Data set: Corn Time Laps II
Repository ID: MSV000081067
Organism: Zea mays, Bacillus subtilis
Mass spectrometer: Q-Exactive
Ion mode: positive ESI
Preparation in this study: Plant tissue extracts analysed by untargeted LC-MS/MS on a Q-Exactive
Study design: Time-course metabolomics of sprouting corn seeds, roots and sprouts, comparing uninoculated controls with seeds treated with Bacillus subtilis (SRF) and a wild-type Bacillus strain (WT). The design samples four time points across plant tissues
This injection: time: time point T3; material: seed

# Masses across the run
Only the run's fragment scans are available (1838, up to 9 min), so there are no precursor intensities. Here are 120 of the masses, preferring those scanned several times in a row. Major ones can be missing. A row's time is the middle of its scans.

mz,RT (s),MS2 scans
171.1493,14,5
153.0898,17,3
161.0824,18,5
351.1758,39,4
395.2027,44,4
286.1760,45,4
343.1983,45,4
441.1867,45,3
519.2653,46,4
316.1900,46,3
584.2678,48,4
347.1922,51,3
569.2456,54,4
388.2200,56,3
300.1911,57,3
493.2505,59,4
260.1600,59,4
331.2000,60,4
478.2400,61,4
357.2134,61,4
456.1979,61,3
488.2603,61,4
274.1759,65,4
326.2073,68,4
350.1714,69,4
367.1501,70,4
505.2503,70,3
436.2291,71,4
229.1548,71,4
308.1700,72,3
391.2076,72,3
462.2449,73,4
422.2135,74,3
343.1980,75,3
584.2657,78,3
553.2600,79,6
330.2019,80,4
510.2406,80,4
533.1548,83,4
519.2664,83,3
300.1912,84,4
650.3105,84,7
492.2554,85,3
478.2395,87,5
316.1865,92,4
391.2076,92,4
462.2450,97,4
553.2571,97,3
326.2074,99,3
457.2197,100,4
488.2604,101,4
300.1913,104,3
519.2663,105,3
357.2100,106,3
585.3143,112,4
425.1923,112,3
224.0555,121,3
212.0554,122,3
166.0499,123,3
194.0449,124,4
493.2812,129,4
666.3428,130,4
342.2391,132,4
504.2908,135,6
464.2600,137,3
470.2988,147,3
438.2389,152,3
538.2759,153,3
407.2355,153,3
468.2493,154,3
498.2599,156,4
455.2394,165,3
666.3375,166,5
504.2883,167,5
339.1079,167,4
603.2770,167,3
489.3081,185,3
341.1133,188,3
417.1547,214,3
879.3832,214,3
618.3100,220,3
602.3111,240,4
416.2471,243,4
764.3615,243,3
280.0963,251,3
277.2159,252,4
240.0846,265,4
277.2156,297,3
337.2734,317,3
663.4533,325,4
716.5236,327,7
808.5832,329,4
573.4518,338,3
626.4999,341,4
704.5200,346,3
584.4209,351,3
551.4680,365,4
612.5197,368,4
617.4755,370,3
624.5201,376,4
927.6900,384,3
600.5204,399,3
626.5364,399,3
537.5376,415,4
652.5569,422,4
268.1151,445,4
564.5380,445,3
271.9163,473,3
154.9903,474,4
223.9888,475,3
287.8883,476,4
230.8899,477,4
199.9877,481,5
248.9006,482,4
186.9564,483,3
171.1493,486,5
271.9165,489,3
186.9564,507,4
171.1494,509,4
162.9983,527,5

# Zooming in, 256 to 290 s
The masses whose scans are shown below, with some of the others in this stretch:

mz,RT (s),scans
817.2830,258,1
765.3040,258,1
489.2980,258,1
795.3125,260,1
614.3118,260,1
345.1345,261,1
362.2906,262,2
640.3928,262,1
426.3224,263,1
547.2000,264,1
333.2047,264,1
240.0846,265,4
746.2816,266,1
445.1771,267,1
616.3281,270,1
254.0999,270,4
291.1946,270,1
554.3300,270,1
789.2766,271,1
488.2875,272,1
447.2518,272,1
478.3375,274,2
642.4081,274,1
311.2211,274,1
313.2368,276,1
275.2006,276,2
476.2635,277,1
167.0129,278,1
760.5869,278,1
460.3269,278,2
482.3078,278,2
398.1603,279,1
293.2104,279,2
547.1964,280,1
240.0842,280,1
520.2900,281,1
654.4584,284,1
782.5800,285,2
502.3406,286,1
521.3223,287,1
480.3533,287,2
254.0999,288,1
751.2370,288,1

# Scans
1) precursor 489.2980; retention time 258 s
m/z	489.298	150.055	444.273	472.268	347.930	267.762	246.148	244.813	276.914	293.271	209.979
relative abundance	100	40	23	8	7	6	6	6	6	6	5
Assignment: Best ion formula, uncertain: C27H41N2O6+. This scan alone may not settle the call. Confidence 0.89.
Peak assignments: 150.055: C8H8NO2+ | 246.148: C15H20NO2+ | 444.273: C26H38NO5+ | 472.268: C27H38NO6+ | 489.298: precursor

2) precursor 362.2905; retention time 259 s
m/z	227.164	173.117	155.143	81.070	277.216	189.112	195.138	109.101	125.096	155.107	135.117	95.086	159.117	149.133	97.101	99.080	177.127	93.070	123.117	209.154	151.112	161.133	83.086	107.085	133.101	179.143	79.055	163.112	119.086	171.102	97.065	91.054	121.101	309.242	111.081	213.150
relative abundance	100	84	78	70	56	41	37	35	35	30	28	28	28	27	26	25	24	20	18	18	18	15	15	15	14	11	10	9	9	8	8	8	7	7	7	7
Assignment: Ion formula C19H40NO5+; adduct and structure open. Confidence 0.94. Likely class: Fatty Acyls.
Peak assignments: 79.055: C6H7+ | 81.070: C6H9+ | 83.086: C6H11+ | 91.054: C7H7+ | 93.070: C7H9+ | 95.086: C7H11+ | 97.065: C6H9O+ | 97.101: C7H13+ | 99.080: C6H11O+ | 107.085: C8H11+ | 109.101: C8H13+ | 111.081: C7H11O+ | 119.086: C9H11+ | 121.101: C9H13+ | 123.117: C9H15+ | 125.096: C8H13O+ | 133.101: C10H13+ | 135.117: C10H15+ | 149.133: C11H17+ | 151.112: C10H15O+ | 155.107: C9H15O2+ | 155.143: C10H19O+ | 159.117: C12H15+ | 161.133: C12H17+ | 163.112: C11H15O+ | 171.102: C9H15O3+ | 173.117: C9H17O3+ | 177.127: C12H17O+ | 179.143: C12H19O+ | 189.112: C9H17O4+ | 195.138: C12H19O2+ | 277.216: C18H29O2+ | 309.242: C19H33O3+

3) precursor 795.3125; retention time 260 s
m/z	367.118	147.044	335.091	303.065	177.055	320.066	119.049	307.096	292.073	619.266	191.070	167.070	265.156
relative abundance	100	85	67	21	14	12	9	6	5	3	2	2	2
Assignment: Best ion formula, uncertain: C44H47N2O12+. Confidence 0.61.
Peak assignments: 119.049: C8H7O+ | 147.044: C9H7O2+ | 177.055: C10H9O3+ | 303.065: C19H11O4+ | 307.096: C19H15O4+ | 320.066: C19H12O5+• | 367.118: C21H19O6+

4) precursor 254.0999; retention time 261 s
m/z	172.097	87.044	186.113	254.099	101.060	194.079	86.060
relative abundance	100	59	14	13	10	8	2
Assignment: Tentatively 2-[acetyl(2-acetyloxyethyl)amino]ethyl acetate, CC(=O)OCCN(CCOC(C)=O)C(C)=O (C10H17NO5, [M+Na]+). Confidence 0.65. Likely class: Carboxylic acids and derivatives.
Ranked candidates for C10H17NO5 [M+Na]+: 2-[acetyl(2-acetyloxyethyl)amino]ethyl acetate, CC(=O)OCCN(CCOC(C)=O)C(C)=O 0.65 | other 0.35
Peak assignments: 87.044: C4H7O2+ | 101.060: C5H9O2+ | 172.097: C8H14NO3+ | 186.113: C9H16NO3+ | 194.079: C8H13NNaO3+ | 254.099: precursor

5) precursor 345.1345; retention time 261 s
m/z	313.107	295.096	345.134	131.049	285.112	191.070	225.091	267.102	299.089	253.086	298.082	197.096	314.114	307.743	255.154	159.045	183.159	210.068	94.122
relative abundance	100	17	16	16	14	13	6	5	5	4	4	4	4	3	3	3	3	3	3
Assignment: Ion formula C19H21O6+; adduct and structure open. Confidence 0.99.
Peak assignments: 131.049: C9H7O+ | 191.070: C11H11O3+ | 225.091: C15H13O2+ | 253.086: C16H13O3+ | 267.102: C17H15O3+ | 285.112: C17H17O4+ | 295.096: C18H15O4+ | 313.107: C18H17O5+ | 345.134: precursor

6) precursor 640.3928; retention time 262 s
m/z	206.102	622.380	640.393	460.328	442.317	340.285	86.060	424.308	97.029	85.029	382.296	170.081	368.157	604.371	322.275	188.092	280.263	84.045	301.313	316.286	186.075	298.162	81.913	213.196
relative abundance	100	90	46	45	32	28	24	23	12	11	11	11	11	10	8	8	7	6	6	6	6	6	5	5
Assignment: Likely formula C30H57NO13 ([M+H]+, ion C30H58NO13+). Confidence 0.97.
Ranked candidates for C30H57NO13 [M+H]+: CCCCCCCCCCCCC(O)C=CC(O)C(N)C(O)C1OC(CO)C(OC2OC(CO)C(O)C(O)C2O)C(O)C1O 0.08 | CCCCCCCCCCCCCC=CC(O)C(N)C(O)C1(CO)OC(OC2C(CO)OC(O)C(O)C2O)C(O)C(O)C1O 0.06 | other 0.86
Peak assignments: 84.045: C4H6NO+ | 85.029: C4H5O2+ | 86.060: C4H8NO+ | 97.029: C5H5O2+ | 170.081: C8H12NO3+ | 186.075: C8H12NO4+ | 188.092: C8H14NO4+ | 206.102: C8H16NO5+ | 280.263: C18H34NO+ | 316.286: C18H38NO3+ | 322.275: C20H36NO2+ | 340.285: C20H38NO3+ | 368.157: C14H26NO10+ | 382.296: C22H40NO4+ | 442.317: C24H44NO6+ | 460.328: C24H46NO7+ | 604.371: C30H54NO11+ | 622.380: C30H56NO12+ | 640.393: precursor

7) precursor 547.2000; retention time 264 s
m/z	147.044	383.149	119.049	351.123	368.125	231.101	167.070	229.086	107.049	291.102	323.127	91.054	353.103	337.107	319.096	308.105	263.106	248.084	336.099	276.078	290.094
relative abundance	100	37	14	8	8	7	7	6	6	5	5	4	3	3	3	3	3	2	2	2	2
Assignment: Likely formula C31H30O9 ([M+H]+, ion C31H31O9+). Confidence 0.74.
Peak assignments: 107.049: C7H7O+ | 119.049: C8H7O+ | 147.044: C9H7O2+ | 167.070: C9H11O3+ | 229.086: C14H13O3+ | 231.101: C14H15O3+ | 291.102: C19H15O3+ | 323.127: C20H19O4+ | 351.123: C21H19O5+ | 383.149: C22H23O6+

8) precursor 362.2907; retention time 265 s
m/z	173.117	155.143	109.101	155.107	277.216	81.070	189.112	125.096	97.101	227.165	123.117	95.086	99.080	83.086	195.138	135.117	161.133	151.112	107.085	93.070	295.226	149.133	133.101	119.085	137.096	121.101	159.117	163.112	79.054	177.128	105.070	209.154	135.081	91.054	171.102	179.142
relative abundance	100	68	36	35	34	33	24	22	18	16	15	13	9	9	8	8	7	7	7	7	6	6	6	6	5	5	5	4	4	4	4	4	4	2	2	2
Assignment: A weak lead: FA 19:1;O3, C19H36O5, [M+NH4]+. Confidence 0.69.
Peak assignments: 79.054: C6H7+ | 81.070: C6H9+ | 83.086: C6H11+ | 93.070: C7H9+ | 95.086: C7H11+ | 97.101: C7H13+ | 99.080: C6H11O+ | 107.085: C8H11+ | 109.101: C8H13+ | 119.085: C9H11+ | 121.101: C9H13+ | 123.117: C9H15+ | 125.096: C8H13O+ | 133.101: C10H13+ | 135.117: C10H15+ | 137.096: C9H13O+ | 149.133: C11H17+ | 151.112: C10H15O+ | 155.107: C9H15O2+ | 155.143: C10H19O+ | 159.117: C12H15+ | 161.133: C12H17+ | 163.112: C11H15O+ | 173.117: C9H17O3+ | 177.128: C12H17O+ | 189.112: C9H17O4+ | 195.138: C12H19O2+ | 277.216: C18H29O2+ | 295.226: C18H31O3+

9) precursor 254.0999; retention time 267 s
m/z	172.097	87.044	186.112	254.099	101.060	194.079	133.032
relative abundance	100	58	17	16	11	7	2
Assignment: Tentatively 2-[acetyl(2-acetyloxyethyl)amino]ethyl acetate, CC(=O)OCCN(CCOC(C)=O)C(C)=O (C10H17NO5, [M+Na]+). Confidence 0.65. Likely class: Carboxylic acids and derivatives.
Ranked candidates for C10H17NO5 [M+Na]+: 2-[acetyl(2-acetyloxyethyl)amino]ethyl acetate, CC(=O)OCCN(CCOC(C)=O)C(C)=O 0.65 | other 0.35
Peak assignments: 87.044: C4H7O2+ | 101.060: C5H9O2+ | 172.097: C8H14NO3+ | 186.112: C9H16NO3+ | 194.079: C8H13NNaO3+ | 254.099: precursor

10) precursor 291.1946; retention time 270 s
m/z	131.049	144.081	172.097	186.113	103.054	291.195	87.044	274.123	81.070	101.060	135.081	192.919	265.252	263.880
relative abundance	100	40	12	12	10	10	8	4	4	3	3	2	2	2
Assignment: Best ion formula, uncertain: C18H27O3+. Confidence 0.80.
Ranked candidates for C18H26O3 [M+H]+: 2-methoxyoctyl (E)-3-phenylprop-2-enoate, CCCCCCC(COC(=O)C=Cc1ccccc1)OC 0.11 | 8-hydroxy-1-methoxyheptadec-9-en-4,6-diyn-3-one, CCCCCCCC=CC(O)C#CC#CC(=O)CCOC 0.05 | 4-methoxyoctyl 3-phenylprop-2-enoate, CCCCC(CCCOC(=O)C=Cc1ccccc1)OC 0.05 | 8-methoxyoctyl 3-phenylprop-2-enoate, COCCCCCCCCOC(=O)C=Cc1ccccc1 0.04 | other 0.75
Peak assignments: 87.044: C4H7O2+ | 103.054: C8H7+ | 131.049: C9H7O+ | 291.195: precursor

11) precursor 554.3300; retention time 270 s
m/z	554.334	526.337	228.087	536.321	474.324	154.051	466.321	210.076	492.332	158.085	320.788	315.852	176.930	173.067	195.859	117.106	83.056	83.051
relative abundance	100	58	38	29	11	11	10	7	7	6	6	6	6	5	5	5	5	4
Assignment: Best ion formula, uncertain: C29H48NO9+. Confidence 0.51.
Peak assignments: 154.051: C7H8NO3+ | 210.076: C10H12NO4+ | 228.087: C10H14NO5+ | 474.324: C28H44NO5+ | 492.332: C28H46NO6+ | 526.337: C28H48NO8+ | 536.321: C29H46NO8+ | 554.334: precursor

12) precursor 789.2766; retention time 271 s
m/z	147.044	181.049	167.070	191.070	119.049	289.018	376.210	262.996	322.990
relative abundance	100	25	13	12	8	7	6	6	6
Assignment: Best ion formula, uncertain: C42H45O15+. Confidence 0.54.
Ranked candidates for C42H44O15 [M+H]+: COc1cc(C(O)C(COC(=O)C=Cc2ccc(O)cc2)Oc2c(OC)cc(C3OCC4C(c5cc(OC)c6c(c5)OCO6)OCC34)cc2OC)cc(OC)c1O (in silico) 0.05 | COc1cc(C(=O)C(COC(=O)C=Cc2ccc(O)cc2)Oc2c(OC)cc(C3OCC4C(c5cc(OC)c(O)c(OC)c5)OCC34)cc2OC)cc(OC)c1O (in silico) 0.05 | other 0.90
Peak assignments: 119.049: C8H7O+ | 147.044: C9H7O2+ | 167.070: C9H11O3+ | 181.049: C9H9O4+ | 191.070: C11H11O3+ | 289.018: C10H9O10+ | 322.990: C9H7O13+

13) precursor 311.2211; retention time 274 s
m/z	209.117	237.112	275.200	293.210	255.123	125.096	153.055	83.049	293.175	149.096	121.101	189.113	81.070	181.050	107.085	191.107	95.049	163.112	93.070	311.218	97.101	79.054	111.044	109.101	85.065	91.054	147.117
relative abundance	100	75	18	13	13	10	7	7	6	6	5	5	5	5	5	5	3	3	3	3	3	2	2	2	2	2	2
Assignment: Ion formula C18H31O4+; adduct and structure open. This scan alone may not settle the call. Confidence 0.90.
Peak assignments: 81.070: C6H9+ | 83.049: C5H7O+ | 107.085: C8H11+ | 121.101: C9H13+ | 125.096: C8H13O+ | 149.096: C10H13O+ | 153.055: C8H9O3+ | 189.113: C9H17O4+ | 209.117: C12H17O3+ | 275.200: C18H27O2+ | 293.210: C18H29O3+

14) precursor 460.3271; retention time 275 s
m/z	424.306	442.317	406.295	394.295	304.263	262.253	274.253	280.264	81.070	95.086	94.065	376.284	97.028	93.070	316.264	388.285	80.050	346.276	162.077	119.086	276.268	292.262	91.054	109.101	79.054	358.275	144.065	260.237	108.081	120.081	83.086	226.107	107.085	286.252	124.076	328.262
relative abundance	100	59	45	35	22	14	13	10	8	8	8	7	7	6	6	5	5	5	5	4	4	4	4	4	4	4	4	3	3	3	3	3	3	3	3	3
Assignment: Likely formula C24H45NO7 ([M+H]+, ion C24H46NO7+). Confidence 0.70.
Peak assignments: 80.050: C5H6N+ | 81.070: C6H9+ | 91.054: C7H7+ | 93.070: C7H9+ | 94.065: C6H8N+ | 95.086: C7H11+ | 97.028: C5H5O2+ | 119.086: C9H11+ | 162.077: C6H12NO4+ | 262.253: C18H32N+ | 276.268: C19H34N+ | 280.264: C18H34NO+ | 292.262: C19H34NO+ | 316.264: C21H34NO+ | 346.276: C22H36NO2+ | 376.284: C23H38NO3+ | 388.285: C24H38NO3+ | 394.295: C23H40NO4+ | 406.295: C24H40NO4+ | 424.306: C24H42NO5+ | 442.317: C24H44NO6+

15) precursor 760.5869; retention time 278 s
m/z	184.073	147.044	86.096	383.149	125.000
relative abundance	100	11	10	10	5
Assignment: phosphatidylcholine; PC 34:1; C42H82NO8P; [M+H]+.
Peak assignments: 86.096: C5H12N+ | 125.000: C2H6O4P+ | 147.044: C9H7O2+ | 184.073: C5H15NO4P+

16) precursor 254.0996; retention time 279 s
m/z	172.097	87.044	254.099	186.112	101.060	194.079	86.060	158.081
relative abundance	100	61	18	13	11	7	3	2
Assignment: Tentatively 2-[acetyl(2-acetyloxyethyl)amino]ethyl acetate, CC(=O)OCCN(CCOC(C)=O)C(C)=O (C10H17NO5, [M+Na]+). Confidence 0.65. Likely class: Carboxylic acids and derivatives.
Ranked candidates for C10H17NO5 [M+Na]+: 2-[acetyl(2-acetyloxyethyl)amino]ethyl acetate, CC(=O)OCCN(CCOC(C)=O)C(C)=O 0.65 | other 0.35
Peak assignments: 87.044: C4H7O2+ | 101.060: C5H9O2+ | 172.097: C8H14NO3+ | 186.112: C9H16NO3+ | 194.079: C8H13NNaO3+ | 254.099: precursor

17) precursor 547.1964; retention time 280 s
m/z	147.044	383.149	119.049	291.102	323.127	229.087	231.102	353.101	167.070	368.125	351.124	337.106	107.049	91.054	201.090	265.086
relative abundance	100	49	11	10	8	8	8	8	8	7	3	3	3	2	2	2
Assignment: Likely formula C31H30O9 ([M+H]+, ion C31H31O9+). Confidence 0.74.
Peak assignments: 119.049: C8H7O+ | 147.044: C9H7O2+ | 167.070: C9H11O3+ | 229.087: C14H13O3+ | 231.102: C14H15O3+ | 291.102: C19H15O3+ | 323.127: C20H19O4+ | 353.101: C20H17O6+ | 383.149: C22H23O6+

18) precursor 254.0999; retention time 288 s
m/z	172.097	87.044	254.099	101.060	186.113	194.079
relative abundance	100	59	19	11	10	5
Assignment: Tentatively 2-[acetyl(2-acetyloxyethyl)amino]ethyl acetate, CC(=O)OCCN(CCOC(C)=O)C(C)=O (C10H17NO5, [M+Na]+). Confidence 0.65. Likely class: Carboxylic acids and derivatives.
Ranked candidates for C10H17NO5 [M+Na]+: 2-[acetyl(2-acetyloxyethyl)amino]ethyl acetate, CC(=O)OCCN(CCOC(C)=O)C(C)=O 0.65 | other 0.35
Peak assignments: 87.044: C4H7O2+ | 101.060: C5H9O2+ | 172.097: C8H14NO3+ | 186.113: C9H16NO3+ | 194.079: C8H13NNaO3+ | 254.099: precursor

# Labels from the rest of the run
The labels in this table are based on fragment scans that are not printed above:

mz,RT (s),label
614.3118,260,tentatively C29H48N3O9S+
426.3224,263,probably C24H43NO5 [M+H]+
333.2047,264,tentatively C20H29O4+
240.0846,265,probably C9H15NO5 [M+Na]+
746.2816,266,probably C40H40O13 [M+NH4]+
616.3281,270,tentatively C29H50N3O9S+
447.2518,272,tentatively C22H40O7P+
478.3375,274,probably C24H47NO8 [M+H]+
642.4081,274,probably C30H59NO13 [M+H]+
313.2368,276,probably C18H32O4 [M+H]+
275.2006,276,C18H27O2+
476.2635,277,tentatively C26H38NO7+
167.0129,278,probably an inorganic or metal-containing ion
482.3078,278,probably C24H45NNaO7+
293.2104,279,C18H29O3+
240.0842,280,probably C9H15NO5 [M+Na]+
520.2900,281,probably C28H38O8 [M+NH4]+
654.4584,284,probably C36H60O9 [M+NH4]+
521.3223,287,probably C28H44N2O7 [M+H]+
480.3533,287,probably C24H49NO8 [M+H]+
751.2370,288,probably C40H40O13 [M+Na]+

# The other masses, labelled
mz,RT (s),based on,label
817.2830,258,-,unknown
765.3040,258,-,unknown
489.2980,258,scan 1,tentatively C27H41N2O6+
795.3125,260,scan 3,tentatively C44H47N2O12+
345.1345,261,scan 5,C19H21O6+
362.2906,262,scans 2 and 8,"tentatively FA 19:1;O3, C19H36O5 [M+NH4]+"
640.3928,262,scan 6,probably C30H57NO13 [M+H]+
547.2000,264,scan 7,probably C31H30O9 [M+H]+
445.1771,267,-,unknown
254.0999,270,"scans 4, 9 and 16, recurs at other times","tentatively 2-[acetyl(2-acetyloxyethyl)amino]ethyl acetate, C10H17NO5 [M+Na]+, usually a lab contaminant (perhaps background, or a peak's tail)"
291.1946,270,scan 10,tentatively C18H27O3+
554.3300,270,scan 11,tentatively C29H48NO9+
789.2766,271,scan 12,tentatively C42H45O15+
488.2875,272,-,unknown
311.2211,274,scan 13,probably C18H31O4+
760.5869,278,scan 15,"PC 34:1, C42H82NO8P [M+H]+"
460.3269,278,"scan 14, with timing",probably [M+H-H2O]+ of the molecule that gives 478.3375 (C24H47NO8)
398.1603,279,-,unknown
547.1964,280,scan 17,probably C31H30O9 [M+H]+
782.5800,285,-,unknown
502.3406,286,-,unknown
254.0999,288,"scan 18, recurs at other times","tentatively 2-[acetyl(2-acetyloxyethyl)amino]ethyl acetate, C10H17NO5 [M+Na]+, usually a lab contaminant (perhaps background, or a peak's tail)"

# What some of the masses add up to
- At 274 s, 2 masses probably come from one molecule, C24H47NO8: 478.3375 [M+H]+ and 460.3269 [M+H-H2O]+.